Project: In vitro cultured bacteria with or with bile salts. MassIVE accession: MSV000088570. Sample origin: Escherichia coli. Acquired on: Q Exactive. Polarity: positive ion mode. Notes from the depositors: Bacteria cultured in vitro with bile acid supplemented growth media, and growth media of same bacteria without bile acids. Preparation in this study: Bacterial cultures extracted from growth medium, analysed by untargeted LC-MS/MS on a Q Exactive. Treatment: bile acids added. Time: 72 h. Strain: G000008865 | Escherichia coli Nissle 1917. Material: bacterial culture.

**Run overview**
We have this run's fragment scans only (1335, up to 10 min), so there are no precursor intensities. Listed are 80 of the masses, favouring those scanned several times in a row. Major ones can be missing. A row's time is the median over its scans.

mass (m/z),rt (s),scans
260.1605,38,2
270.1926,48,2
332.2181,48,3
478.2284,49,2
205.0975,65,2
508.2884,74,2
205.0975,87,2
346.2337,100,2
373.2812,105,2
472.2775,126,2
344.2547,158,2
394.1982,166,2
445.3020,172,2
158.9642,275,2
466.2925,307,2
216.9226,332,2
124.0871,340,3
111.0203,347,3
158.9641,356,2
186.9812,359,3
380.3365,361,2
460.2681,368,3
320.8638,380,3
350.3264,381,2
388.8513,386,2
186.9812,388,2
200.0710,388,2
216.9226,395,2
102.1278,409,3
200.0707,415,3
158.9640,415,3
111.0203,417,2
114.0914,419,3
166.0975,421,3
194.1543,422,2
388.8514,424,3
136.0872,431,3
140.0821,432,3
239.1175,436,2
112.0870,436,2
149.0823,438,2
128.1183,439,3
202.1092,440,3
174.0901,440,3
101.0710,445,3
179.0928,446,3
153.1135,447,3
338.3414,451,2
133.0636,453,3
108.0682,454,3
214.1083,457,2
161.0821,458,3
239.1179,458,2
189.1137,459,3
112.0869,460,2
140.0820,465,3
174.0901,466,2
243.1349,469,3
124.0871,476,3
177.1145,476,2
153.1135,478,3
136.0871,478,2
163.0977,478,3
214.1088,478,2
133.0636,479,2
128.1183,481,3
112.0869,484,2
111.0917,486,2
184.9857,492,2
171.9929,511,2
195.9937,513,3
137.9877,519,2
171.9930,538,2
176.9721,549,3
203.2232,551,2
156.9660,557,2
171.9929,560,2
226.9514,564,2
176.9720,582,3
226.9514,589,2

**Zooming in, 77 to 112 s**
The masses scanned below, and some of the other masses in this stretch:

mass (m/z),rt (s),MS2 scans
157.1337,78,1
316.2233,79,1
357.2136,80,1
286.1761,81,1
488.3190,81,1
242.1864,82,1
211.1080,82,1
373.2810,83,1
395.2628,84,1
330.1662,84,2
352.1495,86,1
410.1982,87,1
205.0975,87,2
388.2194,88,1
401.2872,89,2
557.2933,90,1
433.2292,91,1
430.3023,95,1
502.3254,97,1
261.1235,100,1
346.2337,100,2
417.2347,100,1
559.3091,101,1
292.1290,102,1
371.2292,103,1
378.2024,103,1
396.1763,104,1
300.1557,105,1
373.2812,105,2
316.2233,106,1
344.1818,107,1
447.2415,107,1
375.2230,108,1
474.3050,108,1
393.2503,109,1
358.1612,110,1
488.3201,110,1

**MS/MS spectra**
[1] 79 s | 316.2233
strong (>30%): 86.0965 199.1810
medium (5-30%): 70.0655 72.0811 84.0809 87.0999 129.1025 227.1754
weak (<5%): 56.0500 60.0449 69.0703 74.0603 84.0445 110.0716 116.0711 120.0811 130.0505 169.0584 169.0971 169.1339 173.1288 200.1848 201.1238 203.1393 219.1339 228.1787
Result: C15H30N3O4+; most likely C15H29N3O4 as [M+H]+. No structure assigned.
Peak assignments: 70.0655 C4H8N+; 72.0811 C4H10N+; 84.0809 C5H10N+; 86.0965 C5H12N+; 129.1025 C6H13N2O+; 199.1810 C11H23N2O+; 203.1393 C9H19N2O3+; 227.1754 C12H23N2O2+ (C3H7NO2 lost)

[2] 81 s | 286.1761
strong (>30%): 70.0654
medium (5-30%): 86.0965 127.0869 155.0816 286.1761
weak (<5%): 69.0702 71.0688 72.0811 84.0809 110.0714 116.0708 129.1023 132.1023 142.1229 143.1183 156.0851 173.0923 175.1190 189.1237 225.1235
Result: C13H24N3O4+; most likely C13H23N3O4 as [M+H]+. No structure assigned.
Peak assignments: 70.0654 C4H8N+; 72.0811 C4H10N+; 86.0965 C5H12N+; 127.0869 C6H11N2O+; 155.0816 C7H11N2O2+; 286.1761 C13H24N3O4+ (precursor)
Chance of each structure for C13H23N3O4 [M+H]+: 0.16 Gly-Pro-Ile, CCC(C)C(NC(=O)C1CCCN1C(=O)CN)C(=O)O; 0.10 Gly-Pro-Leu, CC(C)CC(NC(=O)C1CCCN1C(=O)CN)C(=O)O; 0.74 other

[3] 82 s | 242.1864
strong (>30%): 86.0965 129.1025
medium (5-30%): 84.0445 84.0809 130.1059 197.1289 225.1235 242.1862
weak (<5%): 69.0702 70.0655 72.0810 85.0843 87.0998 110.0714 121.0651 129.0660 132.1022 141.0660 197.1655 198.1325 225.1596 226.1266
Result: The ion is C12H24N3O2+. Likely class: Carboxylic acids and derivatives.
Peak assignments: 70.0655 C4H8N+; 84.0445 C4H6NO+; 84.0809 C5H10N+; 86.0965 C5H12N+; 129.1025 C6H13N2O+; 197.1289 C10H17N2O2+ (C2H7N lost); 242.1862 C12H24N3O2+ (precursor)
Chance of each structure: 0.09 isoleucyl-lysine, CCC(C)C(N)C(=O)NC(CCCCN)C(=O)O as [M+H-H2O]+; 0.08 3-(4-aminobutyl)-6-(2-methylpropyl)piperazine-2,5-dione, CC(C)CC1NC(=O)C(CCCCN)NC1=O as [M+H]+; 0.83 other

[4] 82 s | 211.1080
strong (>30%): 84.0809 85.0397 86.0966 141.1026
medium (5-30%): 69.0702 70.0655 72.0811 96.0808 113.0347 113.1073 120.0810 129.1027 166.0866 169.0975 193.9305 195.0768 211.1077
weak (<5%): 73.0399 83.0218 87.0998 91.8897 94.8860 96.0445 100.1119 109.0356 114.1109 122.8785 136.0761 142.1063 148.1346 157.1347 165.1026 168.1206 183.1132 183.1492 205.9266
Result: Ion formula probably C10H15N2O3+.
Peak assignments: 69.0702 C5H9+; 70.0655 C4H8N+; 72.0811 C4H10N+; 73.0399 C2H5N2O+; 84.0809 C5H10N+; 85.0397 C3H5N2O+; 86.0966 C5H12N+; 96.0808 C6H10N+; 113.0347 C4H5N2O2+ (C6H10O lost); 113.1073 C6H13N2+ (C4H2O3 lost); 120.0810 C8H10N+ (C2H5NO3 lost); 129.1027 C6H13N2O+ (C4H2O2 lost); 136.0761 C8H10NO+ (C2H5NO2 lost); 141.1026 C7H13N2O+ (C3H2O2 lost); 166.0866 C9H12NO2+ (CH3NO lost); 169.0975 C8H13N2O2+ (C2H2O lost); 183.1132 C9H15N2O2+ (CO lost); 195.0768 C9H11N2O3+ (CH4 lost); 211.1077 C10H15N2O3+ (precursor)

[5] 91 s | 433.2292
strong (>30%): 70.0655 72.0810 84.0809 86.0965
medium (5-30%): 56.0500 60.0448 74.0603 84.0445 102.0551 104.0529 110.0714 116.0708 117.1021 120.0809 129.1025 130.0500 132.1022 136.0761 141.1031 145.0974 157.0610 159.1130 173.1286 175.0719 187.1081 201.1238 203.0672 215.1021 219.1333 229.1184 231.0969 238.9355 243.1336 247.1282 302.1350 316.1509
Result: C18H33N4O8+; most likely C18H32N4O8 as [M+H]+. No structure assigned. Likely class: Polypeptides.
Peak assignments: 56.0500 C3H6N+; 60.0448 C2H6NO+; 70.0655 C4H8N+; 72.0810 C4H10N+; 74.0603 C3H8NO+; 84.0445 C4H6NO+; 84.0809 C5H10N+; 86.0965 C5H12N+; 102.0551 C4H8NO2+; 110.0714 C5H8N3+; 116.0708 C5H10NO2+; 117.1021 C5H13N2O+; 120.0809 C8H10N+; 129.1025 C6H13N2O+; 130.0500 C5H8NO3+; 132.1022 C6H14NO2+; 136.0761 C8H10NO+; 141.1031 C7H13N2O+; 145.0974 C6H13N2O2+; 157.0610 C6H9N2O3+; 159.1130 C7H15N2O2+; 173.1286 C8H17N2O2+; 175.0719 C6H11N2O4+; 187.1081 C8H15N2O3+; 201.1238 C9H17N2O3+; 203.0672 C7H11N2O5+; 215.1021 C9H15N2O4+; 219.1333 C9H19N2O4+; 229.1184 C10H17N2O4+; 231.0969 C9H15N2O5+; 243.1336 C11H19N2O4+; 247.1282 C10H19N2O5+; 302.1350 C12H20N3O6+; 316.1509 C13H22N3O6+

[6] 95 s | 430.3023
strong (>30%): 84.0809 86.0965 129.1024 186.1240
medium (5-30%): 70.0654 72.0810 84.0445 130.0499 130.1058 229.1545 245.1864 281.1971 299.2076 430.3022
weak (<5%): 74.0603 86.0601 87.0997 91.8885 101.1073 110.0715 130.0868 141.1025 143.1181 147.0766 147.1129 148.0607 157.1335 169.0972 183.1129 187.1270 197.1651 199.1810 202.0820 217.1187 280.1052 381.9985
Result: C20H40N5O5+; most likely C20H39N5O5 as [M+H]+. No structure assigned.
Peak assignments: 70.0654 C4H8N+; 72.0810 C4H10N+; 84.0445 C4H6NO+; 84.0809 C5H10N+; 86.0965 C5H12N+; 110.0715 C5H8N3+; 129.1024 C6H13N2O+; 130.0499 C5H8NO3+; 147.0766 C5H11N2O3+; 157.1335 C8H17N2O+; 169.0972 C8H13N2O2+; 186.1240 C8H16N3O2+; 229.1545 C11H21N2O3+; 245.1864 C12H25N2O3+; 281.1971 C14H25N4O2+; 299.2076 C14H27N4O3+; 430.3022 C20H40N5O5+ (precursor)

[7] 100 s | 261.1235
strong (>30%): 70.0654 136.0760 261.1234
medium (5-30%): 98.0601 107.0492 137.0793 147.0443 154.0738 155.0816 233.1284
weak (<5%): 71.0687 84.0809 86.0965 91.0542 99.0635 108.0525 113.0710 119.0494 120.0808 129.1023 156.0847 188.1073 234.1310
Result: cyclo(tyrosyl-prolyl), C14H16N2O3, [M+H]+, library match (level 2). SMILES O=C1C(Cc2ccc(O)cc2)N=C(O)C2CCCN12. Compound class: Carboxylic acids and derivatives.
Peak assignments: 70.0654 C4H8N+ pyrrolinium (proline/pyrrolidine immonium); 98.0601 C5H8NO+; 107.0492 C7H7O+ hydroxybenzyl; 113.0710 C5H9N2O+; 119.0494 C8H7O+; 136.0760 C8H10NO+ tyrosine immonium; 147.0443 C9H7O2+; 155.0816 C7H11N2O2+; 188.1073 C12H14NO+ (C2H3NO2 lost); 233.1284 C13H17N2O2+ (CO lost); 261.1234 C14H17N2O3+ (precursor)

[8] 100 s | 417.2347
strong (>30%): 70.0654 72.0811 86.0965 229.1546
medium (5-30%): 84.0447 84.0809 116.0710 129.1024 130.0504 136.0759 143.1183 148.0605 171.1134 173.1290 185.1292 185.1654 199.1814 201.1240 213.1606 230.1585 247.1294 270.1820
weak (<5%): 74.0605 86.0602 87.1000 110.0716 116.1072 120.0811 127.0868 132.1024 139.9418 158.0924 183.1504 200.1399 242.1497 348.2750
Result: C18H33N4O7+; most likely C18H32N4O7 as [M+H]+. No structure assigned.
Peak assignments: 70.0654 C4H8N+; 72.0811 C4H10N+; 74.0605 C3H8NO+; 84.0447 C4H6NO+; 84.0809 C5H10N+; 86.0965 C5H12N+; 110.0716 C5H8N3+; 116.0710 C5H10NO2+; 120.0811 C8H10N+; 127.0868 C6H11N2O+; 129.1024 C6H13N2O+; 130.0504 C5H8NO3+; 136.0759 C8H10NO+; 143.1183 C7H15N2O+; 148.0605 C5H10NO4+; 171.1134 C8H15N2O2+; 173.1290 C8H17N2O2+; 185.1292 C9H17N2O2+; 185.1654 C10H21N2O+; 199.1814 C11H23N2O+; 200.1399 C9H18N3O2+; 201.1240 C9H17N2O3+; 213.1606 C11H21N2O2+; 229.1546 C11H21N2O3+; 242.1497 C11H20N3O3+; 247.1294 C10H19N2O5+; 270.1820 C13H24N3O3+

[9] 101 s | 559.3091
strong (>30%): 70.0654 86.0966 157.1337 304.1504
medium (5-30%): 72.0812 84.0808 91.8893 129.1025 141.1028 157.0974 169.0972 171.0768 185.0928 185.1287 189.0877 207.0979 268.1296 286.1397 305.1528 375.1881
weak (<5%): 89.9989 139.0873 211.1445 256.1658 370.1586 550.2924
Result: C24H43N6O9+; most likely C24H42N6O9 as [M+H]+. No structure assigned. Likely class: Polypeptides.
Peak assignments: 70.0654 C4H8N+; 72.0812 C4H10N+; 84.0808 C5H10N+; 86.0966 C5H12N+; 129.1025 C6H13N2O+; 139.0873 C7H11N2O+; 141.1028 C7H13N2O+; 157.0974 C7H13N2O2+; 157.1337 C8H17N2O+; 169.0972 C8H13N2O2+; 171.0768 C7H11N2O3+; 185.0928 C8H13N2O3+; 185.1287 C9H17N2O2+; 207.0979 C7H15N2O5+; 211.1445 C11H19N2O2+; 256.1658 C12H22N3O3+; 268.1296 C12H18N3O4+; 286.1397 C12H20N3O5+; 304.1504 C12H22N3O6+; 370.1586 C11H24N5O9+; 375.1881 C15H27N4O7+

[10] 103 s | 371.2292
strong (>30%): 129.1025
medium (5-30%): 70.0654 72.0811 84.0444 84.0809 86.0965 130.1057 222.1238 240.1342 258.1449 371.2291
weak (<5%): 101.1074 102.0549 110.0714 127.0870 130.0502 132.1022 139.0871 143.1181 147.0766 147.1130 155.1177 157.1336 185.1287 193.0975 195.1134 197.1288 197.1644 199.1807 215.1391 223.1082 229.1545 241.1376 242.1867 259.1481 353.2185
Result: The ion is C17H31N4O5+.
Peak assignments: 70.0654 C4H8N+; 72.0811 C4H10N+; 84.0444 C4H6NO+; 84.0809 C5H10N+; 86.0965 C5H12N+; 129.1025 C6H13N2O+; 222.1238 C11H16N3O2+; 240.1342 C11H18N3O3+; 258.1449 C11H20N3O4+; 371.2291 C17H31N4O5+ (precursor)
Chance of each structure: 0.06 Glu-Lys-Leu, CC(C)CC(NC(=O)C(CCCCN)NC(=O)C(N)CCC(=O)O)C(=O)O as [M+H-H2O]+; 0.04 CC(C)CC(NC(=O)C(CCCCN)NC(=O)C1CCC(=O)N1)C(=O)O as [M+H]+ (in silico); 0.04 Glu-Lys-Ile, CCC(C)C(NC(=O)C(CCCCN)NC(=O)C(N)CCC(=O)O)C(=O)O as [M+H-H2O]+; 0.86 other

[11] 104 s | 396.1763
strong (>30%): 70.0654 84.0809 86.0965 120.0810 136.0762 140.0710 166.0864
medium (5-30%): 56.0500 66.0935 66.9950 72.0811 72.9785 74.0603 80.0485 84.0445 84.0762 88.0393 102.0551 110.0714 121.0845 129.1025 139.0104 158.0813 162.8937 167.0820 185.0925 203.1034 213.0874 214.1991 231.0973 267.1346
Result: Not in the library, but it fragments like Glu-Val-Phe (CC(C)C(NC(=O)C(N)CCC(=O)O)C(=O)NC(Cc1ccccc1)C(=O)O) offset by +1.9793 = +O -CH2. Likely C18H25N3O7, observed as [M+H]+. Treat the relationship as a lead only.
Peak assignments: 56.0500 C3H6N+; 70.0654 C4H8N+; 72.0811 C4H10N+; 74.0603 C3H8NO+; 84.0445 C4H6NO+; 84.0809 C5H10N+; 86.0965 C5H12N+; 102.0551 C4H8NO2+; 110.0714 C5H8N3+; 120.0810 C8H10N+; 129.1025 C6H13N2O+; 136.0762 C8H10NO+; 140.0710 C7H10NO2+; 158.0813 C7H12NO3+; 166.0864 C9H12NO2+; 185.0925 C8H13N2O3+; 203.1034 C8H15N2O4+; 213.0874 C9H13N2O4+; 231.0973 C9H15N2O5+; 267.1346 C13H19N2O4+

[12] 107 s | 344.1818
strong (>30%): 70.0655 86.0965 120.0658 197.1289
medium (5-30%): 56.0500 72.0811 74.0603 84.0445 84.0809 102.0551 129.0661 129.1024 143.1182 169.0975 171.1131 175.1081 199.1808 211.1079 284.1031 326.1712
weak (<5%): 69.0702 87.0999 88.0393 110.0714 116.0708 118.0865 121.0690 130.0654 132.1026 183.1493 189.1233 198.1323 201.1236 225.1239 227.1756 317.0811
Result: The ion is C15H26N3O6+.
Peak assignments: 56.0500 C3H6N+; 69.0702 C5H9+; 70.0655 C4H8N+; 72.0811 C4H10N+; 74.0603 C3H8NO+; 84.0445 C4H6NO+; 84.0809 C5H10N+; 86.0965 C5H12N+; 102.0551 C4H8NO2+; 110.0714 C5H8N3+; 116.0708 C5H10NO2+; 118.0865 C5H12NO2+; 120.0658 C4H10NO3+; 129.0661 C5H9N2O2+; 129.1024 C6H13N2O+; 143.1182 C7H15N2O+; 169.0975 C8H13N2O2+; 171.1131 C8H15N2O2+; 175.1081 C7H15N2O3+; 197.1289 C10H17N2O2+; 199.1808 C11H23N2O+; 211.1079 C10H15N2O3+; 227.1756 C12H23N2O2+; 326.1712 C15H24N3O5+ (H2O lost)

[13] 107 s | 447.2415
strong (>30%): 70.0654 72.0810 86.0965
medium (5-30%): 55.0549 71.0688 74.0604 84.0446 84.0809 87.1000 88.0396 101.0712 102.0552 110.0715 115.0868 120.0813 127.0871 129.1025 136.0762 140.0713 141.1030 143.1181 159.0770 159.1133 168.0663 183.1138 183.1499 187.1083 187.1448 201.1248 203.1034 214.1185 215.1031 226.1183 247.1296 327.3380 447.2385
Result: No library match. No formula scored well. Small ions: 168.0663 C8H10NO3+, 143.1181 C7H15N2O+, 141.1030 C7H13N2O+, 140.0713 C7H10NO2+, 136.0762 C8H10NO+, 129.1025 C6H13N2O+, 127.0871 C6H11N2O+, 120.0813 C8H10N+, 115.0868 C5H11N2O+, 102.0552 C4H8NO2+, 101.0712 C4H9N2O+, 88.0396 C3H6NO2+, 86.0965 C5H12N+, 84.0809 C5H10N+, 84.0446 C4H6NO+, 74.0604 C3H8NO+, 72.0810 C4H10N+, 70.0654 C4H8N+, 55.0549 C4H7+.

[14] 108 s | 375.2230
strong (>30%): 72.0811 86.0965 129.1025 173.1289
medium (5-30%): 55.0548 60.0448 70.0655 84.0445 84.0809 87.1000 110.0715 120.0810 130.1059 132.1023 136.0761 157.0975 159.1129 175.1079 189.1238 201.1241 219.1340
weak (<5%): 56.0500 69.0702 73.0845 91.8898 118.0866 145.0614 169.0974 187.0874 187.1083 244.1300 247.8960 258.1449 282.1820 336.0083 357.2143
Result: C16H31N4O6+; most likely C16H30N4O6 as [M+H]+. No structure assigned. Likely class: Polypeptides.
Peak assignments: 55.0548 C4H7+; 56.0500 C3H6N+; 60.0448 C2H6NO+; 70.0655 C4H8N+; 72.0811 C4H10N+; 84.0445 C4H6NO+; 84.0809 C5H10N+; 86.0965 C5H12N+; 110.0715 C5H8N3+; 118.0866 C5H12NO2+; 120.0810 C8H10N+; 129.1025 C6H13N2O+; 132.1023 C6H14NO2+; 136.0761 C8H10NO+; 145.0614 C5H9N2O3+; 157.0975 C7H13N2O2+; 159.1129 C7H15N2O2+; 169.0974 C8H13N2O2+; 173.1289 C8H17N2O2+; 175.1079 C7H15N2O3+; 187.1083 C8H15N2O3+; 189.1238 C8H17N2O3+; 201.1241 C9H17N2O3+; 219.1340 C9H19N2O4+; 258.1449 C11H20N3O4+; 282.1820 C14H24N3O3+ (C2H7NO3 lost)

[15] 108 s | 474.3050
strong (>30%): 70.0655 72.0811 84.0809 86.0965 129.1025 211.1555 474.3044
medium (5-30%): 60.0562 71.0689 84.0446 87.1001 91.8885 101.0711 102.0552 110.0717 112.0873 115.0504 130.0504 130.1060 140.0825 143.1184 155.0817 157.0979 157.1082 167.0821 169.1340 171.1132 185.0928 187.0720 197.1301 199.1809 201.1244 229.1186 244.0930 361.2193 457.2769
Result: Ion formula probably C20H40N7O6+.
Peak assignments: 70.0655 C4H8N+; 72.0811 C4H10N+; 84.0446 C4H6NO+; 84.0809 C5H10N+; 86.0965 C5H12N+; 101.0711 C4H9N2O+; 102.0552 C4H8NO2+; 110.0717 C5H8N3+; 112.0873 C5H10N3+; 115.0504 C4H7N2O2+; 129.1025 C6H13N2O+; 130.0504 C5H8NO3+; 140.0825 C6H10N3O+; 143.1184 C7H15N2O+; 155.0817 C7H11N2O2+; 157.0979 C7H13N2O2+; 157.1082 C6H13N4O+; 167.0821 C8H11N2O2+; 169.1340 C9H17N2O+; 171.1132 C8H15N2O2+; 185.0928 C8H13N2O3+; 199.1809 C11H23N2O+; 201.1244 C9H17N2O3+; 211.1555 C10H19N4O+; 229.1186 C10H17N2O4+; 244.0930 C9H14N3O5+; 361.2193 C14H29N6O5+; 457.2769 C20H37N6O6+ (NH3 lost); 474.3044 C20H40N7O6+ (precursor)

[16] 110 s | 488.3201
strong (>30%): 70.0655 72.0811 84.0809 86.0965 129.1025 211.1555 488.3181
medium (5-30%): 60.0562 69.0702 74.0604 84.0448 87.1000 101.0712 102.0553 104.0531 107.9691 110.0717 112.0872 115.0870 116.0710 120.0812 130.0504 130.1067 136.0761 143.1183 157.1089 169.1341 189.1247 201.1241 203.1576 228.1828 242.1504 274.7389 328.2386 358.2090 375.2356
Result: C21H42N7O6+; most likely C21H41N7O6 as [M+H]+. No structure assigned.
Peak assignments: 69.0702 C5H9+; 70.0655 C4H8N+; 72.0811 C4H10N+; 74.0604 C3H8NO+; 84.0448 C4H6NO+; 84.0809 C5H10N+; 86.0965 C5H12N+; 101.0712 C4H9N2O+; 102.0553 C4H8NO2+; 110.0717 C5H8N3+; 112.0872 C5H10N3+; 115.0870 C5H11N2O+; 116.0710 C5H10NO2+; 120.0812 C8H10N+; 129.1025 C6H13N2O+; 130.0504 C5H8NO3+; 136.0761 C8H10NO+; 143.1183 C7H15N2O+; 157.1089 C6H13N4O+; 169.1341 C9H17N2O+; 201.1241 C9H17N2O3+; 211.1555 C10H19N4O+; 228.1828 C10H22N5O+; 242.1504 C11H20N3O3+; 358.2090 C15H28N5O5+; 375.2356 C15H31N6O5+; 488.3181 C21H42N7O6+ (precursor)

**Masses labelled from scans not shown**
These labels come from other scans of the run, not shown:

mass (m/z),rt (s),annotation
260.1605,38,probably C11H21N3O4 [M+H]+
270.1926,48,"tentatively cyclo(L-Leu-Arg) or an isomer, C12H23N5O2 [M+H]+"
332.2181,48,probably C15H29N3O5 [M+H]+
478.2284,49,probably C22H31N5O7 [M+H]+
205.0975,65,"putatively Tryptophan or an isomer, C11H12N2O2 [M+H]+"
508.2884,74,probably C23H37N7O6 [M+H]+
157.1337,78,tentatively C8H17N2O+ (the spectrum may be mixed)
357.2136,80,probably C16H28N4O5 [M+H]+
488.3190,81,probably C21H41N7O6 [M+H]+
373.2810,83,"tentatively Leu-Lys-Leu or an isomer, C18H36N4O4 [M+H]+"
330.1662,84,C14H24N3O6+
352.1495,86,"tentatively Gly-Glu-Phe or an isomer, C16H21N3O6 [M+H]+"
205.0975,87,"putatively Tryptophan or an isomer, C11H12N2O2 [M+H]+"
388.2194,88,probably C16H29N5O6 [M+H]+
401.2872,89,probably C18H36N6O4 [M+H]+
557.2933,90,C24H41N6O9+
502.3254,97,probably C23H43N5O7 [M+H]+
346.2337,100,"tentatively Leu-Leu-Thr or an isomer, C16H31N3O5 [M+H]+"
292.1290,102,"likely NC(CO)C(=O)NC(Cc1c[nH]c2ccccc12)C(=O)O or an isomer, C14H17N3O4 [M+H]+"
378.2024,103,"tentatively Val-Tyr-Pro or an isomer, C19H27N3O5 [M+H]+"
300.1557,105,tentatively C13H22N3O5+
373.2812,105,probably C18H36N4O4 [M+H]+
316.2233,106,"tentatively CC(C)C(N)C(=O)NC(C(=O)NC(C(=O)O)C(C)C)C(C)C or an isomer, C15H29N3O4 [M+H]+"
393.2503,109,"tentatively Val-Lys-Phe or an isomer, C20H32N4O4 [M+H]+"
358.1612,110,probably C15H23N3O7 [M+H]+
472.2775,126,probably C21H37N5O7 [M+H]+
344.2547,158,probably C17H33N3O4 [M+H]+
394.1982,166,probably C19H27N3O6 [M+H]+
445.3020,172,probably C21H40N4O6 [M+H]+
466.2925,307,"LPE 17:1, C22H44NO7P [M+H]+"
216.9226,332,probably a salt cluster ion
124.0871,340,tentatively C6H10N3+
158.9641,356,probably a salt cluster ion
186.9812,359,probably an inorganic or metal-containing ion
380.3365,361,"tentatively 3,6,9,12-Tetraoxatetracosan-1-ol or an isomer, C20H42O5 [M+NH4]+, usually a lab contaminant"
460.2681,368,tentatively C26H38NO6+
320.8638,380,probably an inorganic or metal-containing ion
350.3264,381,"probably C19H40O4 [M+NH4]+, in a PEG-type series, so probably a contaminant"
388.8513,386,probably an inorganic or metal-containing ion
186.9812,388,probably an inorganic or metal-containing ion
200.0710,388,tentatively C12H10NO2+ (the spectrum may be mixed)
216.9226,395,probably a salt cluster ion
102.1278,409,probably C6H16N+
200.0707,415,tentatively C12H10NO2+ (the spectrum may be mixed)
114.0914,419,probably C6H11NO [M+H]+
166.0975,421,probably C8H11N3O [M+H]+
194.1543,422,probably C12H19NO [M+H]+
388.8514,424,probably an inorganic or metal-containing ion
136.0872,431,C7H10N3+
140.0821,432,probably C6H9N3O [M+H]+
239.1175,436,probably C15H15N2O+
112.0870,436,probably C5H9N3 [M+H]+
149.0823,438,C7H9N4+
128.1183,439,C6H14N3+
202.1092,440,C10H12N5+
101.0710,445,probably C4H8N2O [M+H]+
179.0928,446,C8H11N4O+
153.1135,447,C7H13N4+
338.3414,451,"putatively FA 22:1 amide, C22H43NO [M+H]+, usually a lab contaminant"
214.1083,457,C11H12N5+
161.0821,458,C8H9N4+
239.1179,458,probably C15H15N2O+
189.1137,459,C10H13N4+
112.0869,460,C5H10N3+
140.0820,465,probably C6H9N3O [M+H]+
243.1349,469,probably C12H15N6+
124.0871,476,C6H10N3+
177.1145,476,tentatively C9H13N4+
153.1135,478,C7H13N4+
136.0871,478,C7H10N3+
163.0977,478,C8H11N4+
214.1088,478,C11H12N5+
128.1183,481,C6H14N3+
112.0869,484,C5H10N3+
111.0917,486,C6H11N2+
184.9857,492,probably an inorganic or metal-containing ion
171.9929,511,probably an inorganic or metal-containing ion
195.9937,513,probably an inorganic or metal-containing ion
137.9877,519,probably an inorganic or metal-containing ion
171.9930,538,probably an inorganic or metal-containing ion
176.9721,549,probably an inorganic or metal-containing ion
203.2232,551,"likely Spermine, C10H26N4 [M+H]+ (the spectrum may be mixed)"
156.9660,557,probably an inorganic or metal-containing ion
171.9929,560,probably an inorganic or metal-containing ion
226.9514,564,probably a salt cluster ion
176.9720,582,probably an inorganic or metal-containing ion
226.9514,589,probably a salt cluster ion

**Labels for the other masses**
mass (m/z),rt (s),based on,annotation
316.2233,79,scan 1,probably C15H29N3O4 [M+H]+
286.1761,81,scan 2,probably C13H23N3O4 [M+H]+
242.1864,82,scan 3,C12H24N3O2+
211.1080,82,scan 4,tentatively C10H15N2O3+
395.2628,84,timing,probably [M+Na]+ of the molecule that gives 373.2810 (tentatively Leu-Lys-Leu or an isomer)
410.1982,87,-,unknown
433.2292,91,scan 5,probably C18H32N4O8 [M+H]+
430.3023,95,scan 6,probably C20H39N5O5 [M+H]+
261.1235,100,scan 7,"putatively cyclo(tyrosyl-prolyl), C14H16N2O3 [M+H]+"
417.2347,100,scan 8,probably C18H32N4O7 [M+H]+
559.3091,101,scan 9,probably C24H42N6O9 [M+H]+
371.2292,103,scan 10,C17H31N4O5+
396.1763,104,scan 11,probably C18H25N3O7 [M+H]+
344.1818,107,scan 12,C15H26N3O6+
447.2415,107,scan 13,unknown
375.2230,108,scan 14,probably C16H30N4O6 [M+H]+
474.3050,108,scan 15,tentatively C20H40N7O6+
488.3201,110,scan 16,probably C21H41N7O6 [M+H]+
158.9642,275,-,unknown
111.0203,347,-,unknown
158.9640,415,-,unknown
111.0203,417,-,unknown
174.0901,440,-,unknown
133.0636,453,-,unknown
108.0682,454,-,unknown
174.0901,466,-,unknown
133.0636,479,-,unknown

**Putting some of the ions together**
- At 83 s, 2 masses probably come from one molecule, tentatively Leu-Lys-Leu or an isomer (C18H36N4O4): 373.2810 [M+H]+ and 395.2628 [M+Na]+.